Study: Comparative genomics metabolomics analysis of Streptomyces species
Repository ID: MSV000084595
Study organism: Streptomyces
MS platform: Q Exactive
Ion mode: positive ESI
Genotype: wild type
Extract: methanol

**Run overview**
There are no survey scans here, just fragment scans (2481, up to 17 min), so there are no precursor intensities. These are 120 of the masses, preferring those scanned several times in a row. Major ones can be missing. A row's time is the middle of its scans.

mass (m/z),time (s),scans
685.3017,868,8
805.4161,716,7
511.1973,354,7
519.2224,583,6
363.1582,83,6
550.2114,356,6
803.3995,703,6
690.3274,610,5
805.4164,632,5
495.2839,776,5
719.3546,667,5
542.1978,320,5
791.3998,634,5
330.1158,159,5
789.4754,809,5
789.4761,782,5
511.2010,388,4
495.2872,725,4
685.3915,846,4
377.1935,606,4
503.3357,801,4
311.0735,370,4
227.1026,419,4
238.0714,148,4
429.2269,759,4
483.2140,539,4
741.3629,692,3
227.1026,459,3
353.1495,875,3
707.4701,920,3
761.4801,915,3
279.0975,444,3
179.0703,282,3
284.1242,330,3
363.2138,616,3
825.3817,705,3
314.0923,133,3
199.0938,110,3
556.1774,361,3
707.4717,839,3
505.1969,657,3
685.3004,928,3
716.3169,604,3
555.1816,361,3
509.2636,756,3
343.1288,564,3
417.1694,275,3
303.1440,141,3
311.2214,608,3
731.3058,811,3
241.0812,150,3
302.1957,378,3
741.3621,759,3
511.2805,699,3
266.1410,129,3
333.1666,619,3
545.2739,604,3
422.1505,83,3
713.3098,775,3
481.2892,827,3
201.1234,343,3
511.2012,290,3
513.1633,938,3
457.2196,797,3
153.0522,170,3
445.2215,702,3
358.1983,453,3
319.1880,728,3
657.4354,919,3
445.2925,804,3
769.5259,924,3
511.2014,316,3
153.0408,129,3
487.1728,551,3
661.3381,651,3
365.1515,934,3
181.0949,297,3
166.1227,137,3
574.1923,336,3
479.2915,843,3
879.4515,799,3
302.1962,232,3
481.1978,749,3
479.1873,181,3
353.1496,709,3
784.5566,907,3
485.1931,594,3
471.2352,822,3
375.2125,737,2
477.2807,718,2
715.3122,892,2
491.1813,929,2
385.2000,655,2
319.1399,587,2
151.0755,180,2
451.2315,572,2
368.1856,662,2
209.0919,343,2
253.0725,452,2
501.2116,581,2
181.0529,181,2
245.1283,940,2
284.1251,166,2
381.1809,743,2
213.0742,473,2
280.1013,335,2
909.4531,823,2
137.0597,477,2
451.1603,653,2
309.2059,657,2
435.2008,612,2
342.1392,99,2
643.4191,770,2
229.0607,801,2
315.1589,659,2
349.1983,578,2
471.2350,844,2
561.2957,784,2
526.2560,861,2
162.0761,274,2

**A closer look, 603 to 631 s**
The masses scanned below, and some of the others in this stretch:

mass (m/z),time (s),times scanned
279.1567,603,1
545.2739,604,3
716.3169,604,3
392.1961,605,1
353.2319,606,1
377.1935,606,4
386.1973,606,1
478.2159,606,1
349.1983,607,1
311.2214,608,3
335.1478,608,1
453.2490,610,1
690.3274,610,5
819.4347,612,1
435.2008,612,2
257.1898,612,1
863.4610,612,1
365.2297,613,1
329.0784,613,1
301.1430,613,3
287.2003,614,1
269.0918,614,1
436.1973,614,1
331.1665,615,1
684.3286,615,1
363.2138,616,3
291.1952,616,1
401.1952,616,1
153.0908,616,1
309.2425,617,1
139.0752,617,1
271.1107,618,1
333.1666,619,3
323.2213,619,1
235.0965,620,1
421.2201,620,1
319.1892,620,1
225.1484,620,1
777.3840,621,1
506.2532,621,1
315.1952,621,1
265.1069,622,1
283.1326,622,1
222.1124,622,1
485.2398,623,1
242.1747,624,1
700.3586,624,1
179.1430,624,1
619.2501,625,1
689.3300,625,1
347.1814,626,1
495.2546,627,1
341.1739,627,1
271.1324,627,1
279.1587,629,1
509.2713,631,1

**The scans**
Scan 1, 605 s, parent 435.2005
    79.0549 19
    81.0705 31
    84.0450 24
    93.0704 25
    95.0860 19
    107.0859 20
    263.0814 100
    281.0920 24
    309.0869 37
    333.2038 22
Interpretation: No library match. Formula: undetermined. Low-mass fragments fit 107.0859 C8H11+, 95.0860 C7H11+, 93.0704 C7H9+, 84.0450 C4H6NO+. Often a marker: 84.0450 (glutamate or glutamine fragment); isomers are possible.

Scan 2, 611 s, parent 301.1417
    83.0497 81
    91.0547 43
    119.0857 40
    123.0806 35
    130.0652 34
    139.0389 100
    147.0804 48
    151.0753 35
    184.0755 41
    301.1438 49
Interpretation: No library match. Formula: undetermined. Low-mass fragments fit 147.0804 C10H11O+, 139.0389 C7H7O3+, 130.0652 C9H8N+, 123.0806 C8H11O+, 119.0857 C9H11+, 91.0547 C7H7+, 83.0497 C5H7O+. Often a marker: 130.0652 (indole methylene), 91.0547 (benzyl or tropylium); isomers are possible.

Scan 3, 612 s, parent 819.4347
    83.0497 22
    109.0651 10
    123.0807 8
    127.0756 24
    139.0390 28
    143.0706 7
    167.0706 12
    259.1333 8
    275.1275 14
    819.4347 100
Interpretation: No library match. Formula: undetermined. Low-mass fragments fit 167.0706 C9H11O3+, 143.0706 C7H11O3+, 139.0390 C7H7O3+, 127.0756 C7H11O2+, 123.0807 C8H11O+, 109.0651 C7H9O+, 83.0497 C5H7O+.

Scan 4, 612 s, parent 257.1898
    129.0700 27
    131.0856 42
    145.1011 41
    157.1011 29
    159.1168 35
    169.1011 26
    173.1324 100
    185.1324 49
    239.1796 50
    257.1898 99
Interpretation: Composition C18H25O+; not identified further.
Peak assignments: 257.1898 precursor; 239.1796 C18H23+ (H2O lost); 185.1324 C14H17+ (C4H8O lost); 173.1324 C13H17+ (C5H8O lost); 169.1011 C13H13+ (C5H12O lost); 159.1168 C12H15+ (C6H10O lost); 157.1011 C12H13+; 145.1011 C11H13+; 131.0856 C10H11+; 129.0700 C10H9+

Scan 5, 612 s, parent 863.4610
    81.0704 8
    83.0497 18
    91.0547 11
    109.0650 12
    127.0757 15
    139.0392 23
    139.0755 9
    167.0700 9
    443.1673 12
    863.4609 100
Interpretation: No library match. Formula: undetermined. Low-mass fragments fit 139.0755 C8H11O2+, 139.0392 C7H7O3+, 127.0757 C7H11O2+, 109.0650 C7H9O+, 91.0547 C7H7+, 83.0497 C5H7O+, 81.0704 C6H9+. Often a marker: 91.0547 (benzyl or tropylium); isomers are possible.

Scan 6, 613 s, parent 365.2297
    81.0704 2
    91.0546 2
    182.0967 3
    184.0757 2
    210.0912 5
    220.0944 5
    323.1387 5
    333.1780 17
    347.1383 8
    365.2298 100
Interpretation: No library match. Formula: undetermined. Low-mass fragments fit 91.0546 C7H7+, 81.0704 C6H9+.

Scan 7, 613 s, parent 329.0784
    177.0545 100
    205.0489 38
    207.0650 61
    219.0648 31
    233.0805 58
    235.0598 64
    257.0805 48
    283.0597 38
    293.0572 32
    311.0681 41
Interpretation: Tentatively Peyroisocoumarin A, COc1cc(O)c2c(=O)oc(CC(O)C(Cl)C(C)O)cc2c1 or a related isomer (C15H17ClO6, [M+H]+). Class: Isocoumarins and derivatives.
Chance of each structure for C15H17ClO6 [M+H]+: Peyroisocoumarin A, COc1cc(O)c2c(=O)oc(CC(O)C(Cl)C(C)O)cc2c1, p=0.41; COc1cc(O)c2c(=O)oc(CC(O)CC(O)CCl)cc2c1 (in silico), p=0.03; something else, p=0.56
Peak assignments: 311.0681 C15H16ClO5+ (H2O lost); 293.0572 C15H14ClO4+ (2 H2O lost); 257.0805 C15H13O4+; 235.0598 C12H11O5+ (C3H7ClO lost); 233.0805 C13H13O4+ (C2H5ClO2 lost); 219.0648 C12H11O4+; 207.0650 C11H11O4+; 205.0489 C11H9O4+; 177.0545 C10H9O3+

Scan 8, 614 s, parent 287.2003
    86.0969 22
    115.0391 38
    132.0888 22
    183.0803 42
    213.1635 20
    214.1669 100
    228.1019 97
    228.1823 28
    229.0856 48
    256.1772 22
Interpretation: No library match. Formula: undetermined. Low-mass fragments fit 86.0969 C5H12N+. Often a marker: 86.0969 (leucine or isoleucine immonium); isomers are possible.

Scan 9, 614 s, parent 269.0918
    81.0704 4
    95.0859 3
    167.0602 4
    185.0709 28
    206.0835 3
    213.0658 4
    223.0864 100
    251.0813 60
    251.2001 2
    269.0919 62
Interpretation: [M+H]+ of C15H12N2O3; best candidate, uncertain: 4-oxo-4-(9H-pyrido[3,4-b]indol-1-yl)butanoic acid, O=C(O)CCC(=O)c1nccc2c1[nH]c1ccccc12.
Chance of each structure for C15H12N2O3 [M+H]+: 4-oxo-4-(9H-pyrido[3,4-b]indol-1-yl)butanoic acid, O=C(O)CCC(=O)c1nccc2c1[nH]c1ccccc12, p=0.53; something else, p=0.47
Peak assignments: 269.0919 precursor; 251.0813 C15H11N2O2+ (H2O lost); 223.0864 C14H11N2O+ (CH2O2 lost); 185.0709 C11H9N2O+ (C4H4O2 lost)

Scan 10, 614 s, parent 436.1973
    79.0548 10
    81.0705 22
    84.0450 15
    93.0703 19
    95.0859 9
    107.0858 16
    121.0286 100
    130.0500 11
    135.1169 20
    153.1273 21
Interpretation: Composition C22H30NO8+; not identified further.
Peak assignments: 153.1273 C10H17O+; 135.1169 C10H15+; 130.0500 C5H8NO3+; 121.0286 C7H5O2+; 107.0858 C8H11+; 95.0859 C7H11+; 93.0703 C7H9+; 84.0450 C4H6NO+; 81.0705 C6H9+; 79.0548 C6H7+

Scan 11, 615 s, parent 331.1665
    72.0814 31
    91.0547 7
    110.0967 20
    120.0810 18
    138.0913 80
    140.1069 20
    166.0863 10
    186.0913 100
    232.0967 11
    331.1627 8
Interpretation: Composition C18H23N2O4+; not identified further. Class: Carboxylic acids and derivatives.
Peak assignments: 331.1627 precursor; 232.0967 C13H14NO3+ (C5H9NO lost); 186.0913 C12H12NO+; 166.0863 C9H12NO2+; 140.1069 C8H14NO+; 138.0913 C8H12NO+; 120.0810 C8H10N+; 110.0967 C7H12N+; 91.0547 C7H7+; 72.0814 C4H10N+

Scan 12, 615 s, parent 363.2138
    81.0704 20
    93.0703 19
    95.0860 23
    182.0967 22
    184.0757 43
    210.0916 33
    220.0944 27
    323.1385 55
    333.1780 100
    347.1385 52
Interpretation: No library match. Formula: undetermined. Low-mass fragments fit 95.0860 C7H11+, 93.0703 C7H9+, 81.0704 C6H9+.

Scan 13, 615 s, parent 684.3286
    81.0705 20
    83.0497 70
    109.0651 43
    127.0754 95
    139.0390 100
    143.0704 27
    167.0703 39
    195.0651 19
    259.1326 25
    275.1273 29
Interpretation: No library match. Formula: undetermined. Low-mass fragments fit 143.0704 C7H11O3+, 139.0390 C7H7O3+, 127.0754 C7H11O2+, 109.0651 C7H9O+, 83.0497 C5H7O+.

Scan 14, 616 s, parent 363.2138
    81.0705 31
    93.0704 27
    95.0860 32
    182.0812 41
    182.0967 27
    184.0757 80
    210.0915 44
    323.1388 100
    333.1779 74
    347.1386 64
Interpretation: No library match. Formula: undetermined. Low-mass fragments fit 95.0860 C7H11+, 93.0704 C7H9+, 81.0705 C6H9+.

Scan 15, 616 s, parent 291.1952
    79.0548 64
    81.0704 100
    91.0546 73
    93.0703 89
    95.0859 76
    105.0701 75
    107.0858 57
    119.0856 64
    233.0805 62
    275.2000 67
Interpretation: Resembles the [M+H-H2O]+ spectrum of FA 18:4;O (m/z 275.2006); the precursor differs by +O. That gives C18H27O3+. The formula is firmer than the structure.
Peak assignments: 119.0856 C9H11+; 107.0858 C8H11+; 105.0701 C8H9+; 95.0859 C7H11+; 93.0703 C7H9+; 91.0546 C7H7+; 81.0704 C6H9+; 79.0548 C6H7+

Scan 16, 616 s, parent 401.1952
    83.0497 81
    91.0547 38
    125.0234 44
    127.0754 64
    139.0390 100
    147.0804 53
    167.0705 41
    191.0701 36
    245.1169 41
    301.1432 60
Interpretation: Ion C23H29O6+, likely [M+H]+ of C23H28O6; structure open.
Peak assignments: 301.1432 C18H21O4+; 245.1169 C15H17O3+; 191.0701 C11H11O3+; 167.0705 C9H11O3+; 147.0804 C10H11O+; 139.0390 C7H7O3+; 127.0754 C7H11O2+; 125.0234 C6H5O3+; 91.0547 C7H7+; 83.0497 C5H7O+

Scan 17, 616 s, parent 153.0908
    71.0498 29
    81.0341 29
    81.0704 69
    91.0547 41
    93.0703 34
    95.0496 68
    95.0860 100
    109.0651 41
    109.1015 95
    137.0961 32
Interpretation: Composition C9H13O2+; not identified further.
Peak assignments: 109.1015 C8H13+ (CO2 lost); 109.0651 C7H9O+ (C2H4O lost); 95.0860 C7H11+ (C2H2O2 lost); 95.0496 C6H7O+ (C3H6O lost); 93.0703 C7H9+ (C2H4O2 lost); 91.0547 C7H7+ (C2H6O2 lost); 81.0704 C6H9+ (C3H4O2 lost); 81.0341 C5H5O+ (C4H8O lost); 71.0498 C4H7O+ (C5H6O lost)

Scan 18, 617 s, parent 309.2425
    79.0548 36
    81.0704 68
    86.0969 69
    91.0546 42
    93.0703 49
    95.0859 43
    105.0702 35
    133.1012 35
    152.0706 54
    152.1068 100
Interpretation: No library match. Formula: undetermined. Low-mass fragments fit 133.1012 C10H13+, 105.0702 C8H9+, 95.0859 C7H11+, 93.0703 C7H9+, 91.0546 C7H7+, 86.0969 C5H12N+, 81.0704 C6H9+, 79.0548 C6H7+. Often a marker: 91.0546 (benzyl or tropylium), 86.0969 (leucine or isoleucine immonium); isomers are possible.

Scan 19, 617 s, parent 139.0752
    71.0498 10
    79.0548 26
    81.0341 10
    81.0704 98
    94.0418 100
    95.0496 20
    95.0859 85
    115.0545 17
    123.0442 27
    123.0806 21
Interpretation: Ion C8H11O2+, likely [M+H]+ of C8H10O2; structure open.
Peak assignments: 123.0442 C7H7O2+ (CH4 lost); 95.0859 C7H11+ (CO2 lost); 95.0496 C6H7O+ (C2H4O lost); 94.0418 C6H6O+•; 81.0704 C6H9+ (C2H2O2 lost); 81.0341 C5H5O+ (C3H6O lost); 79.0548 C6H7+ (C2H4O2 lost); 71.0498 C4H7O+ (C4H4O lost)

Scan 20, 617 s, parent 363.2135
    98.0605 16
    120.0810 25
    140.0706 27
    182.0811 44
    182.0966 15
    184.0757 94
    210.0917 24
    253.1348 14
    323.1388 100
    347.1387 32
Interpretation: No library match. Formula: undetermined. Low-mass fragments fit 140.0706 C7H10NO2+, 120.0810 C8H10N+, 98.0605 C5H8NO+. Often a marker: 120.0810 (phenylalanine immonium); isomers are possible.

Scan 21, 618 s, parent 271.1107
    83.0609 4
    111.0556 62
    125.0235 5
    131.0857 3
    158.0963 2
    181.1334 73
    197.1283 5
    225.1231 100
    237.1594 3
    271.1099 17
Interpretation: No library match. Ranked ion formulas (unconfirmed): C12H19N2O3S+ 0.47. Low-mass fragments fit 125.0235 C6H5O3+, 111.0556 C5H7N2O+.

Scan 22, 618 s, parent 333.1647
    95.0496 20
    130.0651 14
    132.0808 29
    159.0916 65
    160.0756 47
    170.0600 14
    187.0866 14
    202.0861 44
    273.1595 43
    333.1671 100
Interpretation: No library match. Ranked ion formulas (unconfirmed): C14H25N2O7+ 0.10. Low-mass fragments fit 160.0756 C10H10NO+, 159.0916 C10H11N2+, 132.0808 C9H10N+, 130.0651 C9H8N+, 95.0496 C6H7O+. Often a marker: 159.0916 (tryptophan immonium), 130.0651 (indole methylene); isomers are possible.

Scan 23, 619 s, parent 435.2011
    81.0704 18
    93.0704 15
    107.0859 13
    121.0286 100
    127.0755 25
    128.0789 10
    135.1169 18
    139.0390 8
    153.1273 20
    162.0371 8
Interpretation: Best ion formula, uncertain: C23H31O8+.
Peak assignments: 153.1273 C10H17O+; 139.0390 C7H7O3+; 135.1169 C10H15+; 127.0755 C7H11O2+; 121.0286 C7H5O2+; 107.0859 C8H11+; 93.0704 C7H9+; 81.0704 C6H9+

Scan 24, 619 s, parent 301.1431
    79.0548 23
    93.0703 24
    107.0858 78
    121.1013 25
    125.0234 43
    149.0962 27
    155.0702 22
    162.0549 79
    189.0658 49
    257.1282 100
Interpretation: Composition C18H21O4+; not identified further. This scan alone may not settle the call.
Peak assignments: 155.0702 C8H11O3+; 149.0962 C10H13O+; 125.0234 C6H5O3+; 121.1013 C9H13+; 107.0858 C8H11+; 93.0703 C7H9+; 79.0548 C6H7+

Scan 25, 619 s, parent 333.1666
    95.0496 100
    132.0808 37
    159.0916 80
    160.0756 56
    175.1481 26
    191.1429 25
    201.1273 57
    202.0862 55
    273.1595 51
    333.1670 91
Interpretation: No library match. Ranked ion formulas (unconfirmed): C15H21N6O3+ 0.14; C15H29N2O2S2+ 0.14. Low-mass fragments fit 160.0756 C10H10NO+, 159.0916 C10H11N2+, 132.0808 C9H10N+, 95.0496 C6H7O+. Often a marker: 159.0916 (tryptophan immonium); isomers are possible.

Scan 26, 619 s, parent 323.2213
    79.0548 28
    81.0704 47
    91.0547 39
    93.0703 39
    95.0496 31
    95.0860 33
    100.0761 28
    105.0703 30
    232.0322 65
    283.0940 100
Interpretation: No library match. Formula: undetermined. Low-mass fragments fit 105.0703 C8H9+, 100.0761 C5H10NO+, 95.0860 C7H11+, 95.0496 C6H7O+, 93.0703 C7H9+, 91.0547 C7H7+, 81.0704 C6H9+, 79.0548 C6H7+. Often a marker: 91.0547 (benzyl or tropylium); isomers are possible.

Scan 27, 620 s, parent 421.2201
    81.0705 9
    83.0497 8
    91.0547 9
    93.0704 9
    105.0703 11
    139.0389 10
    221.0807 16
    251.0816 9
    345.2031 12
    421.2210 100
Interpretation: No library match. Formula: undetermined. Low-mass fragments fit 139.0389 C7H7O3+, 105.0703 C8H9+, 93.0704 C7H9+, 91.0547 C7H7+, 83.0497 C5H7O+, 81.0705 C6H9+. Often a marker: 91.0547 (benzyl or tropylium); isomers are possible.

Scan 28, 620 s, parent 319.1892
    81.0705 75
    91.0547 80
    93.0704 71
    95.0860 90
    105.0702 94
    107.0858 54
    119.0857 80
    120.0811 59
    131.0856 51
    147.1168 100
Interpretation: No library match. Formula: undetermined. Low-mass fragments fit 147.1168 C11H15+, 131.0856 C10H11+, 120.0811 C8H10N+, 119.0857 C9H11+, 107.0858 C8H11+, 105.0702 C8H9+, 95.0860 C7H11+, 93.0704 C7H9+, 91.0547 C7H7+, 81.0705 C6H9+. Often a marker: 120.0811 (phenylalanine immonium), 91.0547 (benzyl or tropylium); isomers are possible.

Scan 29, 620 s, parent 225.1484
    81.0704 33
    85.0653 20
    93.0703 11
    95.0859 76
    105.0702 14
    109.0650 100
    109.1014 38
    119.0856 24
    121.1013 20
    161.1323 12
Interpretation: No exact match. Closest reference: Dodecanedioic acid, O=C(O)CCCCCCCCCCC(=O)O ([M+H-H2O]+ 213.1485), shifted by +12.0000 (+C). That gives C13H21O3+. The formula is firmer than the structure.
Peak assignments: 161.1323 C12H17+ (CH2O2 + H2O lost); 121.1013 C9H13+; 119.0856 C9H11+; 109.1014 C8H13+; 109.0650 C7H9O+; 105.0702 C8H9+; 95.0859 C7H11+; 93.0703 C7H9+; 85.0653 C5H9O+; 81.0704 C6H9+

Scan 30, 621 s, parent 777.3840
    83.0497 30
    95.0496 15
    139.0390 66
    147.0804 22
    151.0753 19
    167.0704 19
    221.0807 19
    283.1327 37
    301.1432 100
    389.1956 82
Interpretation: The ion at 389.1956 would be the monomer if this is a proton-bound dimer. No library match. Formula: undetermined. Low-mass fragments fit 147.0804 C10H11O+, 139.0390 C7H7O3+, 95.0496 C6H7O+, 83.0497 C5H7O+.

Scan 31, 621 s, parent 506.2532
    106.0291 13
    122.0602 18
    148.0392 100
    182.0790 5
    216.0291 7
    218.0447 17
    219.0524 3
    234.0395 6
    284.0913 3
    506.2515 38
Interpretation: Composition C30H36NO6+; not identified further.
Peak assignments: 506.2515 precursor; 234.0395 C11H8NO5+; 218.0447 C11H8NO4+; 216.0291 C11H6NO4+; 148.0392 C8H6NO2+; 122.0602 C7H8NO+; 106.0291 C6H4NO+

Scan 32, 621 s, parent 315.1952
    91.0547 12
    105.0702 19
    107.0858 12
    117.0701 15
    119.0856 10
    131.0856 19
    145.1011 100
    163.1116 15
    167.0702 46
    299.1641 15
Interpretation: Composition C20H27O3+; not identified further.
Peak assignments: 299.1641 C19H23O3+ (CH4 lost); 167.0702 C9H11O3+; 163.1116 C11H15O+; 145.1011 C11H13+; 131.0856 C10H11+; 119.0856 C9H11+; 117.0701 C9H9+; 107.0858 C8H11+; 105.0702 C8H9+; 91.0547 C7H7+

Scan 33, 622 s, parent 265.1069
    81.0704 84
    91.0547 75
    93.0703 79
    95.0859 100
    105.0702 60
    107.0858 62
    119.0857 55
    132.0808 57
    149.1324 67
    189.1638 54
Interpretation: Ion C14H17O5+, likely [M+H]+ of C14H16O5; structure open.
Peak assignments: 149.1324 C11H17+; 119.0857 C9H11+; 107.0858 C8H11+; 105.0702 C8H9+; 95.0859 C7H11+; 93.0703 C7H9+; 91.0547 C7H7+; 81.0704 C6H9+

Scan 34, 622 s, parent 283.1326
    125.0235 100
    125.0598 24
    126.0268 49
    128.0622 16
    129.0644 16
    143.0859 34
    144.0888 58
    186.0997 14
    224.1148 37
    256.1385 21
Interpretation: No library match. Formula: undetermined. Low-mass fragments fit 143.0859 C11H11+, 125.0598 C7H9O2+, 125.0235 C6H5O3+.

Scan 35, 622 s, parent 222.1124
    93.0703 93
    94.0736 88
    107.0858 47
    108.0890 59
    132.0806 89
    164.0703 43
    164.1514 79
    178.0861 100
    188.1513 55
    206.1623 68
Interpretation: Ion C12H16NO3+, likely [M+H]+ of C12H15NO3; structure open. Some main peaks are unassigned, so the spectrum may be mixed.

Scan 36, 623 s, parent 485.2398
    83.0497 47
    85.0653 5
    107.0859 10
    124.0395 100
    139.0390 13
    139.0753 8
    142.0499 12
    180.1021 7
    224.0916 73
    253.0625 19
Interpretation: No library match. Ranked ion formulas (unconfirmed): C25H33N4O6+ 0.09. Low-mass fragments fit 142.0499 C6H8NO3+, 139.0390 C7H7O3+, 124.0395 C6H6NO2+, 107.0859 C8H11+, 85.0653 C5H9O+, 83.0497 C5H7O+.

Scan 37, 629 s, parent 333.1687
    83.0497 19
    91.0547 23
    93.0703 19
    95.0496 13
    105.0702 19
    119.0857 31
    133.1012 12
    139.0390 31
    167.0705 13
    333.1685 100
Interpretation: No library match. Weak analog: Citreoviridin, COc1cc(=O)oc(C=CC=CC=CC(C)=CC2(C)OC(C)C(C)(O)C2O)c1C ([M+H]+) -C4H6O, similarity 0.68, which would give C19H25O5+. Ranked ion formulas (unconfirmed): C19H25O5+ 0.39. Low-mass fragments fit 167.0705 C9H11O3+, 139.0390 C7H7O3+, 133.1012 C10H13+, 119.0857 C9H11+, 105.0702 C8H9+, 95.0496 C6H7O+, 93.0703 C7H9+, 91.0547 C7H7+, 83.0497 C5H7O+. Often a marker: 91.0547 (benzyl or tropylium); isomers are possible.

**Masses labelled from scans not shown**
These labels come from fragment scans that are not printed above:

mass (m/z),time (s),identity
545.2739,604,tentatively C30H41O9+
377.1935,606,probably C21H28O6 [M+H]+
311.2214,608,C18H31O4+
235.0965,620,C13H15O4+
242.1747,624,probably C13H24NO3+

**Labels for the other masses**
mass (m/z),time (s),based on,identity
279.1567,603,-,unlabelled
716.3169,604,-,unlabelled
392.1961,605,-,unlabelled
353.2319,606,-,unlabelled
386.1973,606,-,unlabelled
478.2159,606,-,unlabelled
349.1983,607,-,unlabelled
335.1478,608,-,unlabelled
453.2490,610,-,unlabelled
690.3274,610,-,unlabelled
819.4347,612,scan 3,unlabelled
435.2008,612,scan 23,tentatively C23H31O8+
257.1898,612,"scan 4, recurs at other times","C18H25O+ (perhaps background, or a peak's tail)"
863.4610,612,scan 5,unlabelled
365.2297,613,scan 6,unlabelled
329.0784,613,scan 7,"tentatively Peyroisocoumarin A or an isomer, C15H17ClO6 [M+H]+"
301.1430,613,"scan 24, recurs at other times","probably C18H21O4+ (perhaps background, or a peak's tail)"
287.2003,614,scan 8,unlabelled
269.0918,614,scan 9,"tentatively 4-oxo-4-(9H-pyrido[3,4-b]indol-1-yl)butanoic acid, C15H12N2O3 [M+H]+"
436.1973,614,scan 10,C22H30NO8+
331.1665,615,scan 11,C18H23N2O4+
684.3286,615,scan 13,unlabelled
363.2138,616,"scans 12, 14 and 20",unlabelled
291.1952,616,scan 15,C18H27O3+
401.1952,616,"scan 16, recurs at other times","probably C23H28O6 [M+H]+ (perhaps background, or a peak's tail)"
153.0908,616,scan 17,C9H13O2+
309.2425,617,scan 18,unlabelled
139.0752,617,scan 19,probably C8H10O2 [M+H]+
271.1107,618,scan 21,unlabelled
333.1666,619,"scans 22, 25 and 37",unlabelled
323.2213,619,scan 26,unlabelled
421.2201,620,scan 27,unlabelled
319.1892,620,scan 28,unlabelled
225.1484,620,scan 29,C13H21O3+
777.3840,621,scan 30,unlabelled
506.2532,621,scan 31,C30H36NO6+
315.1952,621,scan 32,C20H27O3+
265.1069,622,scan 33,probably C14H16O5 [M+H]+
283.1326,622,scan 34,unlabelled
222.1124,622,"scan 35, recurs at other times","probably C12H15NO3 [M+H]+ (the spectrum may be mixed) (perhaps background, or a peak's tail)"
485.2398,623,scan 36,unlabelled
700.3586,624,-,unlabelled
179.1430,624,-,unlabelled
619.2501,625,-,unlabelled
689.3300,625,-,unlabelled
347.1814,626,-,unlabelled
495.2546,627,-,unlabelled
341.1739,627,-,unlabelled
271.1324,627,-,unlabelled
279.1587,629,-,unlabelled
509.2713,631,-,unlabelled